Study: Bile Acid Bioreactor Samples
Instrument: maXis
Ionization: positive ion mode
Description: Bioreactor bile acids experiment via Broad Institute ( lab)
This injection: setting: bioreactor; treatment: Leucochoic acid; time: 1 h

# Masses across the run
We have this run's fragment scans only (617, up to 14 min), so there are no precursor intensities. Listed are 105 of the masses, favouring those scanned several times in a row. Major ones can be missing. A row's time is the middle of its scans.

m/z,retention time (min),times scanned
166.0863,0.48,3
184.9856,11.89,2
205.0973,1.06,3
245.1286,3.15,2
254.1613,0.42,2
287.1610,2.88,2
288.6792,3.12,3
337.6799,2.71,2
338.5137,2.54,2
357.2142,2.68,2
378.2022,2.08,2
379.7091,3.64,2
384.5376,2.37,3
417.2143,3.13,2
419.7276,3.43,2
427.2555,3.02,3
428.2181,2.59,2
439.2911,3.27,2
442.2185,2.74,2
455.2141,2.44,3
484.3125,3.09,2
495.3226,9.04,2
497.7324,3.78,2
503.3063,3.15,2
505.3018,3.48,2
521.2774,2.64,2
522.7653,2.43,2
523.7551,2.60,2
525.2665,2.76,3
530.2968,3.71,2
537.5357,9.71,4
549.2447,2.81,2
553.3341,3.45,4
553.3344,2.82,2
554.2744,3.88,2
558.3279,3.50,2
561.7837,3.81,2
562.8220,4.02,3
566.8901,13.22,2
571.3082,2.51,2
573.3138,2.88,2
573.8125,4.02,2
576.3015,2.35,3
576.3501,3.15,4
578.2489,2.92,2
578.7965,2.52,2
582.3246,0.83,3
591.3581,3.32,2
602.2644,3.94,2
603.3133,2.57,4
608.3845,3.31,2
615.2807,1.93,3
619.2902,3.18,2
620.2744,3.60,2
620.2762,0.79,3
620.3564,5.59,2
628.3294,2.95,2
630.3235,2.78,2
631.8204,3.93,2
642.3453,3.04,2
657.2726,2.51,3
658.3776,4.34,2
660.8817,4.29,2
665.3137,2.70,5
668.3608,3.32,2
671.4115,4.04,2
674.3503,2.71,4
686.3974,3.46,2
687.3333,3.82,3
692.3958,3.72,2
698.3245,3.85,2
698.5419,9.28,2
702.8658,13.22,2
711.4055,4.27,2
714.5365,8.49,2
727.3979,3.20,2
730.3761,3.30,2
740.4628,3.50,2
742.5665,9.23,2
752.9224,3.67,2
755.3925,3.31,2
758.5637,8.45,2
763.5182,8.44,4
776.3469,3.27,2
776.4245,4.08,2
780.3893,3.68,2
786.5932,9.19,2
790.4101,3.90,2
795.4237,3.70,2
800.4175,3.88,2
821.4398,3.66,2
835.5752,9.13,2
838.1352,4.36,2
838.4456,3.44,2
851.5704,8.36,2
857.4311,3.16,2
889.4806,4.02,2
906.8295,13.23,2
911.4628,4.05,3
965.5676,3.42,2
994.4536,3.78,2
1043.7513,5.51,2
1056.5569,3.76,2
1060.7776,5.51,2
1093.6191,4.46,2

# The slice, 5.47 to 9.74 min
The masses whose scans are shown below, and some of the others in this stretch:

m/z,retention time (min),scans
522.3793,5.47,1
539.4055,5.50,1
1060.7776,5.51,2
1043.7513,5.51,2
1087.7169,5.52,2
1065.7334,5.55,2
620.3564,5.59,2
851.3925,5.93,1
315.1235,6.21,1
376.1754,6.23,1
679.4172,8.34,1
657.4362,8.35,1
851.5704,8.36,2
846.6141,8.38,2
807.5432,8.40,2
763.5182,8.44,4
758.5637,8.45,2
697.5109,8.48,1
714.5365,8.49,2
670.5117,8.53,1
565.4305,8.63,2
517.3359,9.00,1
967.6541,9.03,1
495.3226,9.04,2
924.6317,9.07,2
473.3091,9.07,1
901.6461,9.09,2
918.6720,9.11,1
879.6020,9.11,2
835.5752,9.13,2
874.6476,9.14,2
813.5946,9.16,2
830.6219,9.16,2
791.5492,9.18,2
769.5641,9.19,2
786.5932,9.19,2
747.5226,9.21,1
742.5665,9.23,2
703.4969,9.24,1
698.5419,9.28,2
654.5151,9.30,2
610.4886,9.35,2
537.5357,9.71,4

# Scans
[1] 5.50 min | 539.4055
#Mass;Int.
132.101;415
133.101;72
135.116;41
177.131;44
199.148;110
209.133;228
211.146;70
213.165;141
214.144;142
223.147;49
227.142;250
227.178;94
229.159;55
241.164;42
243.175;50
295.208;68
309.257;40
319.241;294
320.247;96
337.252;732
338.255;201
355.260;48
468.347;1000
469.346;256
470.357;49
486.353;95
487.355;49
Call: Likely Leucocholic acid, CC(C)CC(NC(=O)CCC(C)C1CCC2C3C(O)CC4CC(O)CCC4(C)C3CC(O)C12C)C(=O)O or a close isomer (C30H51NO6, [M+NH4]+). Estimated probability 0.82. Likely class: Steroids and steroid derivatives.
Peak assignments:
- 487.355 C29H47N2O4+
- 486.353 C30H48NO4+
- 469.346 C29H45N2O3+
- 468.347 C30H46NO3+
- 355.260 C19H35N2O4+
- 337.252 C19H33N2O3+
- 319.241 C19H31N2O2+
- 309.257 C18H33N2O2+
- 295.208 C21H27O+
- 243.175 C17H23O+
- 229.159 C16H21O+
- 227.178 C17H23+
- 227.142 C16H19O+
- 223.147 C17H19+
- 214.144 C11H20NO3+
- 213.165 C16H21+
- 209.133 C16H17+
- 199.148 C15H19+
- 135.116 C10H15+
- 133.101 C10H13+
- 132.101 C6H14NO2+

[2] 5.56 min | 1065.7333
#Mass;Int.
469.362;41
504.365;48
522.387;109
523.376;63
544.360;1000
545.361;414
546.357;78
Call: Comes out with scan 1, and together they fit one molecule, C30H51NO6, as [M+NH4]+ there and [2M+Na]+ here. So this ion is probably C60H102N2NaO12+.

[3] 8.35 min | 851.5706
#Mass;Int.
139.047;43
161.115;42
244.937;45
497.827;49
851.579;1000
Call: Best ion formula, uncertain: C42H84NaO15+. This ion alone may not settle the call.

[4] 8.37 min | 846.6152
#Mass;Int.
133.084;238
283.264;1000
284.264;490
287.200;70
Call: Likely CCCCCCCCCCCCCCCC(=O)OCCOCCOCCOCCOCCOCCOCCOCCOCCOCCOCCOCCOCCO or a close isomer (C42H84O15, [M+NH4]+). Estimated probability 0.72.
Peak assignments:
- 287.200 C19H27O2+
- 283.264 C18H35O2+

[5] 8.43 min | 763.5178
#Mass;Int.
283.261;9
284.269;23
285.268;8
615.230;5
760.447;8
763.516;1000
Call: [M+Na]+ of C38H76O13; a weak lead is CCCCCCCCCCCCCCCC(=O)OCCOCCOCCOCCOCCOCCOCCOCCOCCOCCOCCO or something close to it. This scan alone may not settle the call. Estimated probability 0.68.
Peak assignments:
- 763.516 C38H76NaO13+ precursor
- 283.261 C18H35O2+

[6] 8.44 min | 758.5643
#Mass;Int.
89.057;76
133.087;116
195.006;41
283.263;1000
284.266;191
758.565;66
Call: Appears at about the same time as scan 5, and the two masses fit one molecule, C38H76O13, as [M+Na]+ there and [M+NH4]+ here. Likely CCCCCCCCCCCCCCCC(=O)OCCOCCOCCOCCOCCOCCOCCOCCOCCOCCOCCO or a close isomer (C38H76O13, [M+NH4]+). Estimated probability 0.72. Likely class: Fatty Acyls.
Peak assignments:
- 758.565 C38H80NO13+ precursor
- 283.263 C18H35O2+
- 133.087 C6H13O3+

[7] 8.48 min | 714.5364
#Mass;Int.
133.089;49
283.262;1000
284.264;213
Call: Likely CCCCCCCCCCCCCCCC(=O)OCCOCCOCCOCCOCCOCCOCCOCCOCCOCCO or a close isomer (C36H72O12, [M+NH4]+). Estimated probability 0.74.
Peak assignments:
- 283.262 C18H35O2+

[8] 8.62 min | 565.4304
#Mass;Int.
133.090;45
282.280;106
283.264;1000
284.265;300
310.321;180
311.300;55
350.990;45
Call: [M+H]+ of C30H60O9; a weak lead is CCCCCCCCCCCCCCCC(=O)OCCOCCOCCOCCOCCOCCOCCO or something close to it. Estimated probability 0.59. Likely class: Fatty Acyls.
Peak assignments:
- 283.264 C18H35O2+

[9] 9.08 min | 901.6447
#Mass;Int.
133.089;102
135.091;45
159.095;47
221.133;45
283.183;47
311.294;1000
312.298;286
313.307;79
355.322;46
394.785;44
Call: Best ion formula, uncertain: C46H93O16+. This ion alone may not settle the call. Estimated probability 0.65.
Peak assignments:
- 355.322 C22H43O3+
- 313.307 C20H41O2+
- 311.294 C20H39O2+
- 221.133 C17H17+

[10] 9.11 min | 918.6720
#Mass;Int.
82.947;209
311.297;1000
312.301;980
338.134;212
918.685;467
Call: [M+NH4]+ of C46H92O16; a weak lead is CCCCCCCCCCCCCCCCCC(=O)OCCOCCOCCOCCOCCOCCOCCOCCOCCOCCOCCOCCOCCOCCO or something close to it. This scan alone may not settle the call. Estimated probability 0.50.
Peak assignments:
- 311.297 C20H39O2+

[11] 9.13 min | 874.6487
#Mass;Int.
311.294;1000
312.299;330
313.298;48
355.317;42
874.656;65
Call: C44H92NO15+; most likely C44H88O15 as [M+NH4]+. No structure assigned. This scan alone may not settle the call. Estimated probability 0.74.
Peak assignments:
- 355.317 C22H43O3+
- 311.294 C20H39O2+
Ranked candidates for C44H88O15 [M+NH4]+:
- CCCCCCCCCCCCCCCCCC(=O)OCCOCCOCCOCCOCCOCCOCCOCCOCCOCCOCCOCCOCCO (in silico) (16%)
- other (84%)

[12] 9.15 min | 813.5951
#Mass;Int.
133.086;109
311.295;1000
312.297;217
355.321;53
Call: [M+H]+ of C42H84O14; a weak lead is CCCCCCCCCCCCCCCCCC(=O)OCCOCCOCCOCCOCCOCCOCCOCCOCCOCCOCCOCCO or something close to it. Estimated probability 0.67. Likely class: Fatty Acyls.
Peak assignments:
- 355.321 C22H43O3+
- 311.295 C20H39O2+
- 133.086 C6H13O3+

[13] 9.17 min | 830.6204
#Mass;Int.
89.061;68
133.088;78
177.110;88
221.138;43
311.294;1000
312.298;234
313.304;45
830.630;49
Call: Elutes with scan 12, and the two masses fit one molecule, C42H84O14, as [M+H]+ there and [M+NH4]+ here. Likely CCCCCCCCCCCCCCCCCC(=O)OCCOCCOCCOCCOCCOCCOCCOCCOCCOCCOCCOCCO or a close isomer (C42H84O14, [M+NH4]+). Estimated probability 0.71. Likely class: Fatty Acyls.
Peak assignments:
- 311.294 C20H39O2+
- 221.138 C10H21O5+
- 177.110 C8H17O4+
- 89.061 C4H9O2+

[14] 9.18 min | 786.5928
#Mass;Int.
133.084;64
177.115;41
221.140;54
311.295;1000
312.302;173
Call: [M+NH4]+ of C40H80O13; a weak lead is CCCCCCCCCCCCCCCCCC(=O)OCCOCCOCCOCCOCCOCCOCCOCCOCCOCCOCCO or something close to it. Estimated probability 0.65.
Peak assignments:
- 311.295 C20H39O2+
- 221.140 C10H21O5+
- 133.084 C6H13O3+

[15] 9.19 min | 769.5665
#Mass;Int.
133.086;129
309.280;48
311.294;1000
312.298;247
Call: Elutes with scan 14, and together they fit one molecule, C40H80O13, as [M+NH4]+ there and [M+H]+ here. [M+H]+ of C40H80O13; a weak lead is CCCCCCCCCCCCCCCCCC(=O)OCCOCCOCCOCCOCCOCCOCCOCCOCCOCCOCCO or something close to it. Estimated probability 0.65.
Peak assignments:
- 311.294 C20H39O2+
- 309.280 C20H37O2+
- 133.086 C6H13O3+

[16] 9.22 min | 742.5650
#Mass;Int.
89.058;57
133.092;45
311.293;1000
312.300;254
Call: [M+NH4]+ of C38H76O12; a weak lead is CCCCCCCCCCCCCCCCCC(=O)OCCOCCOCCOCCOCCOCCOCCOCCOCCOCCO or something close to it. Estimated probability 0.69. Likely class: Fatty Acyls.
Peak assignments:
- 311.293 C20H39O2+
- 89.058 C4H9O2+

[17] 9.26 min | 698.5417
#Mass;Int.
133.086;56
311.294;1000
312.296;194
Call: [M+NH4]+ of C36H72O11; a weak lead is CCCCCCCCCCCCCCCCCC(=O)OCCOCCOCCOCCOCCOCCOCCOCCOCCO or something close to it. Estimated probability 0.69. Likely class: Fatty Acyls.
Peak assignments:
- 311.294 C20H39O2+
- 133.086 C6H13O3+

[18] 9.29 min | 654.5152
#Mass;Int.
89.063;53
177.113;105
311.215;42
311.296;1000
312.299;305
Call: Likely CCCCCCCCCCCCCCCCCC(=O)OCCOCCOCCOCCOCCOCCOCCOCCO or a close isomer (C34H68O10, [M+NH4]+). Estimated probability 0.73. Likely class: Fatty Acyls.
Peak assignments:
- 311.296 C20H39O2+

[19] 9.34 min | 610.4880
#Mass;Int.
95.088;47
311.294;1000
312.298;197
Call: [M+NH4]+ of C32H64O9; a weak lead is CCCCCCCCCCCCCCCCCC(=O)OCCOCCOCCOCCOCCOCCOCCO or something close to it. Estimated probability 0.57.
Peak assignments:
- 311.294 C20H39O2+

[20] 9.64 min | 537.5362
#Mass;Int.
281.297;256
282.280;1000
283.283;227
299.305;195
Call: [M+H]+ of C34H68N2O2; a weak lead is N-[2-(hexadecanoylamino)ethyl]hexadecanamide, CCCCCCCCCCCCCCCC(=O)NCCNC(=O)CCCCCCCCCCCCCCC or something close to it. Estimated probability 0.68. Likely class: Fatty Acyls.
Peak assignments:
- 299.305 C18H39N2O+
- 282.280 C18H36NO+
- 281.297 C18H37N2+

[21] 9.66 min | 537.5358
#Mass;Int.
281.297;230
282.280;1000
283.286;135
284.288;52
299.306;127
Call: [M+H]+ of C34H68N2O2; a weak lead is N-[2-(hexadecanoylamino)ethyl]hexadecanamide, CCCCCCCCCCCCCCCC(=O)NCCNC(=O)CCCCCCCCCCCCCCC or something close to it. Estimated probability 0.68. Likely class: Fatty Acyls.
Peak assignments:
- 299.306 C18H39N2O+
- 282.280 C18H36NO+
- 281.297 C18H37N2+

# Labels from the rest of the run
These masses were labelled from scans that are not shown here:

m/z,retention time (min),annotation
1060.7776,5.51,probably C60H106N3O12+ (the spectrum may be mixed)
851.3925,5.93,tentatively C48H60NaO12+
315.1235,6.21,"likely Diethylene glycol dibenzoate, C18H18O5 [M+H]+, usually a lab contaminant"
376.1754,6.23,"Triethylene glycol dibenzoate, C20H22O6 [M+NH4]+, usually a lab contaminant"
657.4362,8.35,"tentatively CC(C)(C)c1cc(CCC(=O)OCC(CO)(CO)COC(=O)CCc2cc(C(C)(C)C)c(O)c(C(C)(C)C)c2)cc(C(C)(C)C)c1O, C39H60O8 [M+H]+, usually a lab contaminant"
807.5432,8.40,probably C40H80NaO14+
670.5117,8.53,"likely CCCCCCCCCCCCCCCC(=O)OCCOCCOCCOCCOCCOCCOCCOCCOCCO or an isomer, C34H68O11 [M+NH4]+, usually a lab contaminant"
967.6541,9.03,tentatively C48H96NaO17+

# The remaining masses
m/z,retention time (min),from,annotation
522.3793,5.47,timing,probably [M+H]+ of the molecule that gives 539.4055 (likely Leucocholic acid or an isomer)
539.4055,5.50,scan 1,"likely Leucocholic acid or an isomer, C30H51NO6 [M+NH4]+"
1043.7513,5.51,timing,probably [2M+H]+ of the molecule that gives 539.4055 (likely Leucocholic acid or an isomer)
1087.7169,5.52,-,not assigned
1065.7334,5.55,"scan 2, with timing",probably [2M+Na]+ of the molecule that gives 539.4055 (likely Leucocholic acid or an isomer)
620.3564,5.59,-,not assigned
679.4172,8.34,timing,"probably [M+Na]+ of the molecule that gives 657.4362 (C39H60O8), usually a lab contaminant"
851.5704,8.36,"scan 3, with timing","probably [M+Na]+ of the molecule that gives 846.6141 (C42H84O15), usually a lab contaminant"
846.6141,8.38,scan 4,"likely CCCCCCCCCCCCCCCC(=O)OCCOCCOCCOCCOCCOCCOCCOCCOCCOCCOCCOCCOCCO or an isomer, C42H84O15 [M+NH4]+, usually a lab contaminant"
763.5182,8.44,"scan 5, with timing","probably [M+Na]+ of the molecule that gives 758.5637 (C38H76O13), usually a lab contaminant"
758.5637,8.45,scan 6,"likely CCCCCCCCCCCCCCCC(=O)OCCOCCOCCOCCOCCOCCOCCOCCOCCOCCOCCO or an isomer, C38H76O13 [M+NH4]+, usually a lab contaminant"
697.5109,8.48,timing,"probably [M+H]+ of the molecule that gives 714.5365 (C36H72O12), usually a lab contaminant"
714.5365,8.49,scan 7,"likely CCCCCCCCCCCCCCCC(=O)OCCOCCOCCOCCOCCOCCOCCOCCOCCOCCO or an isomer, C36H72O12 [M+NH4]+, usually a lab contaminant"
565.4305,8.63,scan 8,"tentatively CCCCCCCCCCCCCCCC(=O)OCCOCCOCCOCCOCCOCCOCCO or an isomer, C30H60O9 [M+H]+, usually a lab contaminant"
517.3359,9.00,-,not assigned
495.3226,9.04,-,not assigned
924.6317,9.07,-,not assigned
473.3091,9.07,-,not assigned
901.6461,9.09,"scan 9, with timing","probably [M+H]+ of the molecule that gives 918.6720 (C46H92O16), usually a lab contaminant"
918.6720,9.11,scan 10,"tentatively CCCCCCCCCCCCCCCCCC(=O)OCCOCCOCCOCCOCCOCCOCCOCCOCCOCCOCCOCCOCCOCCO or an isomer, C46H92O16 [M+NH4]+, usually a lab contaminant"
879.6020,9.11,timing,"probably [M+Na]+ of the molecule that gives 874.6476 (C44H88O15), in a PEG-type series, so probably a contaminant"
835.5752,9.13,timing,"probably [M+Na]+ of the molecule that gives 830.6219 (C42H84O14), usually a lab contaminant"
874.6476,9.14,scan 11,"probably C44H88O15 [M+NH4]+, in a PEG-type series, so probably a contaminant"
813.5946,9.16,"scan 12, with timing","probably [M+H]+ of the molecule that gives 830.6219 (C42H84O14), usually a lab contaminant"
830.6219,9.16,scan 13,"likely CCCCCCCCCCCCCCCCCC(=O)OCCOCCOCCOCCOCCOCCOCCOCCOCCOCCOCCOCCO or an isomer, C42H84O14 [M+NH4]+, usually a lab contaminant"
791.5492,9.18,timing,"probably [M+Na]+ of the molecule that gives 769.5641 (C40H80O13), usually a lab contaminant"
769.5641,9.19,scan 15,"tentatively CCCCCCCCCCCCCCCCCC(=O)OCCOCCOCCOCCOCCOCCOCCOCCOCCOCCOCCO or an isomer, C40H80O13 [M+H]+, usually a lab contaminant"
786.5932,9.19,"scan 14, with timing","probably [M+NH4]+ of the molecule that gives 769.5641 (C40H80O13), usually a lab contaminant"
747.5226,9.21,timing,"probably [M+Na]+ of the molecule that gives 742.5665 (C38H76O12), usually a lab contaminant"
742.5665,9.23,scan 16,"tentatively CCCCCCCCCCCCCCCCCC(=O)OCCOCCOCCOCCOCCOCCOCCOCCOCCOCCO or an isomer, C38H76O12 [M+NH4]+, usually a lab contaminant"
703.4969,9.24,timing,"probably [M+Na]+ of the molecule that gives 698.5419 (C36H72O11), usually a lab contaminant"
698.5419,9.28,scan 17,"tentatively CCCCCCCCCCCCCCCCCC(=O)OCCOCCOCCOCCOCCOCCOCCOCCOCCO or an isomer, C36H72O11 [M+NH4]+, usually a lab contaminant"
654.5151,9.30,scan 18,"likely CCCCCCCCCCCCCCCCCC(=O)OCCOCCOCCOCCOCCOCCOCCOCCO or an isomer, C34H68O10 [M+NH4]+, usually a lab contaminant"
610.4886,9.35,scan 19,"tentatively CCCCCCCCCCCCCCCCCC(=O)OCCOCCOCCOCCOCCOCCOCCO or an isomer, C32H64O9 [M+NH4]+, usually a lab contaminant"
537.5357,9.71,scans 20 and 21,"tentatively N-[2-(hexadecanoylamino)ethyl]hexadecanamide or an isomer, C34H68N2O2 [M+H]+, usually a lab contaminant"

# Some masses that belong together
- At 5.50 min, 4 masses probably come from one molecule, likely Leucocholic acid or an isomer (C30H51NO6): 539.4055 [M+NH4]+, 522.3793 [M+H]+, 1043.7513 [2M+H]+ and 1065.7334 [2M+Na]+.
- At 8.35 min, 2 masses probably come from one molecule, tentatively CC(C)(C)c1cc(CCC(=O)OCC(CO)(CO)COC(=O)CCc2cc(C(C)(C)C)c(O)c(C(C)(C)C)c2)cc(C(C)(C)C)c1O (C39H60O8), usually a lab contaminant: 657.4362 [M+H]+ and 679.4172 [M+Na]+.
- At 8.38 min, 2 masses probably come from one molecule, likely CCCCCCCCCCCCCCCC(=O)OCCOCCOCCOCCOCCOCCOCCOCCOCCOCCOCCOCCOCCO or an isomer (C42H84O15), usually a lab contaminant: 846.6141 [M+NH4]+ and 851.5704 [M+Na]+.
- At 8.45 min, 2 masses probably come from one molecule, likely CCCCCCCCCCCCCCCC(=O)OCCOCCOCCOCCOCCOCCOCCOCCOCCOCCOCCO or an isomer (C38H76O13), usually a lab contaminant: 758.5637 [M+NH4]+ and 763.5182 [M+Na]+.
- At 8.49 min, 2 masses probably come from one molecule, likely CCCCCCCCCCCCCCCC(=O)OCCOCCOCCOCCOCCOCCOCCOCCOCCOCCO or an isomer (C36H72O12), usually a lab contaminant: 714.5365 [M+NH4]+ and 697.5109 [M+H]+.
- At 9.11 min, 2 masses probably come from one molecule, tentatively CCCCCCCCCCCCCCCCCC(=O)OCCOCCOCCOCCOCCOCCOCCOCCOCCOCCOCCOCCOCCOCCO or an isomer (C46H92O16), usually a lab contaminant: 918.6720 [M+NH4]+ and 901.6461 [M+H]+.
- At 9.14 min, 2 masses probably come from one molecule, C44H88O15, in a PEG-type series, so probably a contaminant: 874.6476 [M+NH4]+ and 879.6020 [M+Na]+.
- At 9.16 min, 3 masses probably come from one molecule, likely CCCCCCCCCCCCCCCCCC(=O)OCCOCCOCCOCCOCCOCCOCCOCCOCCOCCOCCOCCO or an isomer (C42H84O14), usually a lab contaminant: 830.6219 [M+NH4]+, 813.5946 [M+H]+ and 835.5752 [M+Na]+.
- At 9.19 min, 3 masses probably come from one molecule, tentatively CCCCCCCCCCCCCCCCCC(=O)OCCOCCOCCOCCOCCOCCOCCOCCOCCOCCOCCO or an isomer (C40H80O13), usually a lab contaminant: 769.5641 [M+H]+, 791.5492 [M+Na]+ and 786.5932 [M+NH4]+.
- At 9.23 min, 2 masses probably come from one molecule, tentatively CCCCCCCCCCCCCCCCCC(=O)OCCOCCOCCOCCOCCOCCOCCOCCOCCOCCO or an isomer (C38H76O12), usually a lab contaminant: 742.5665 [M+NH4]+ and 747.5226 [M+Na]+.
- At 9.28 min, 2 masses probably come from one molecule, tentatively CCCCCCCCCCCCCCCCCC(=O)OCCOCCOCCOCCOCCOCCOCCOCCOCCO or an isomer (C36H72O11), usually a lab contaminant: 698.5419 [M+NH4]+ and 703.4969 [M+Na]+.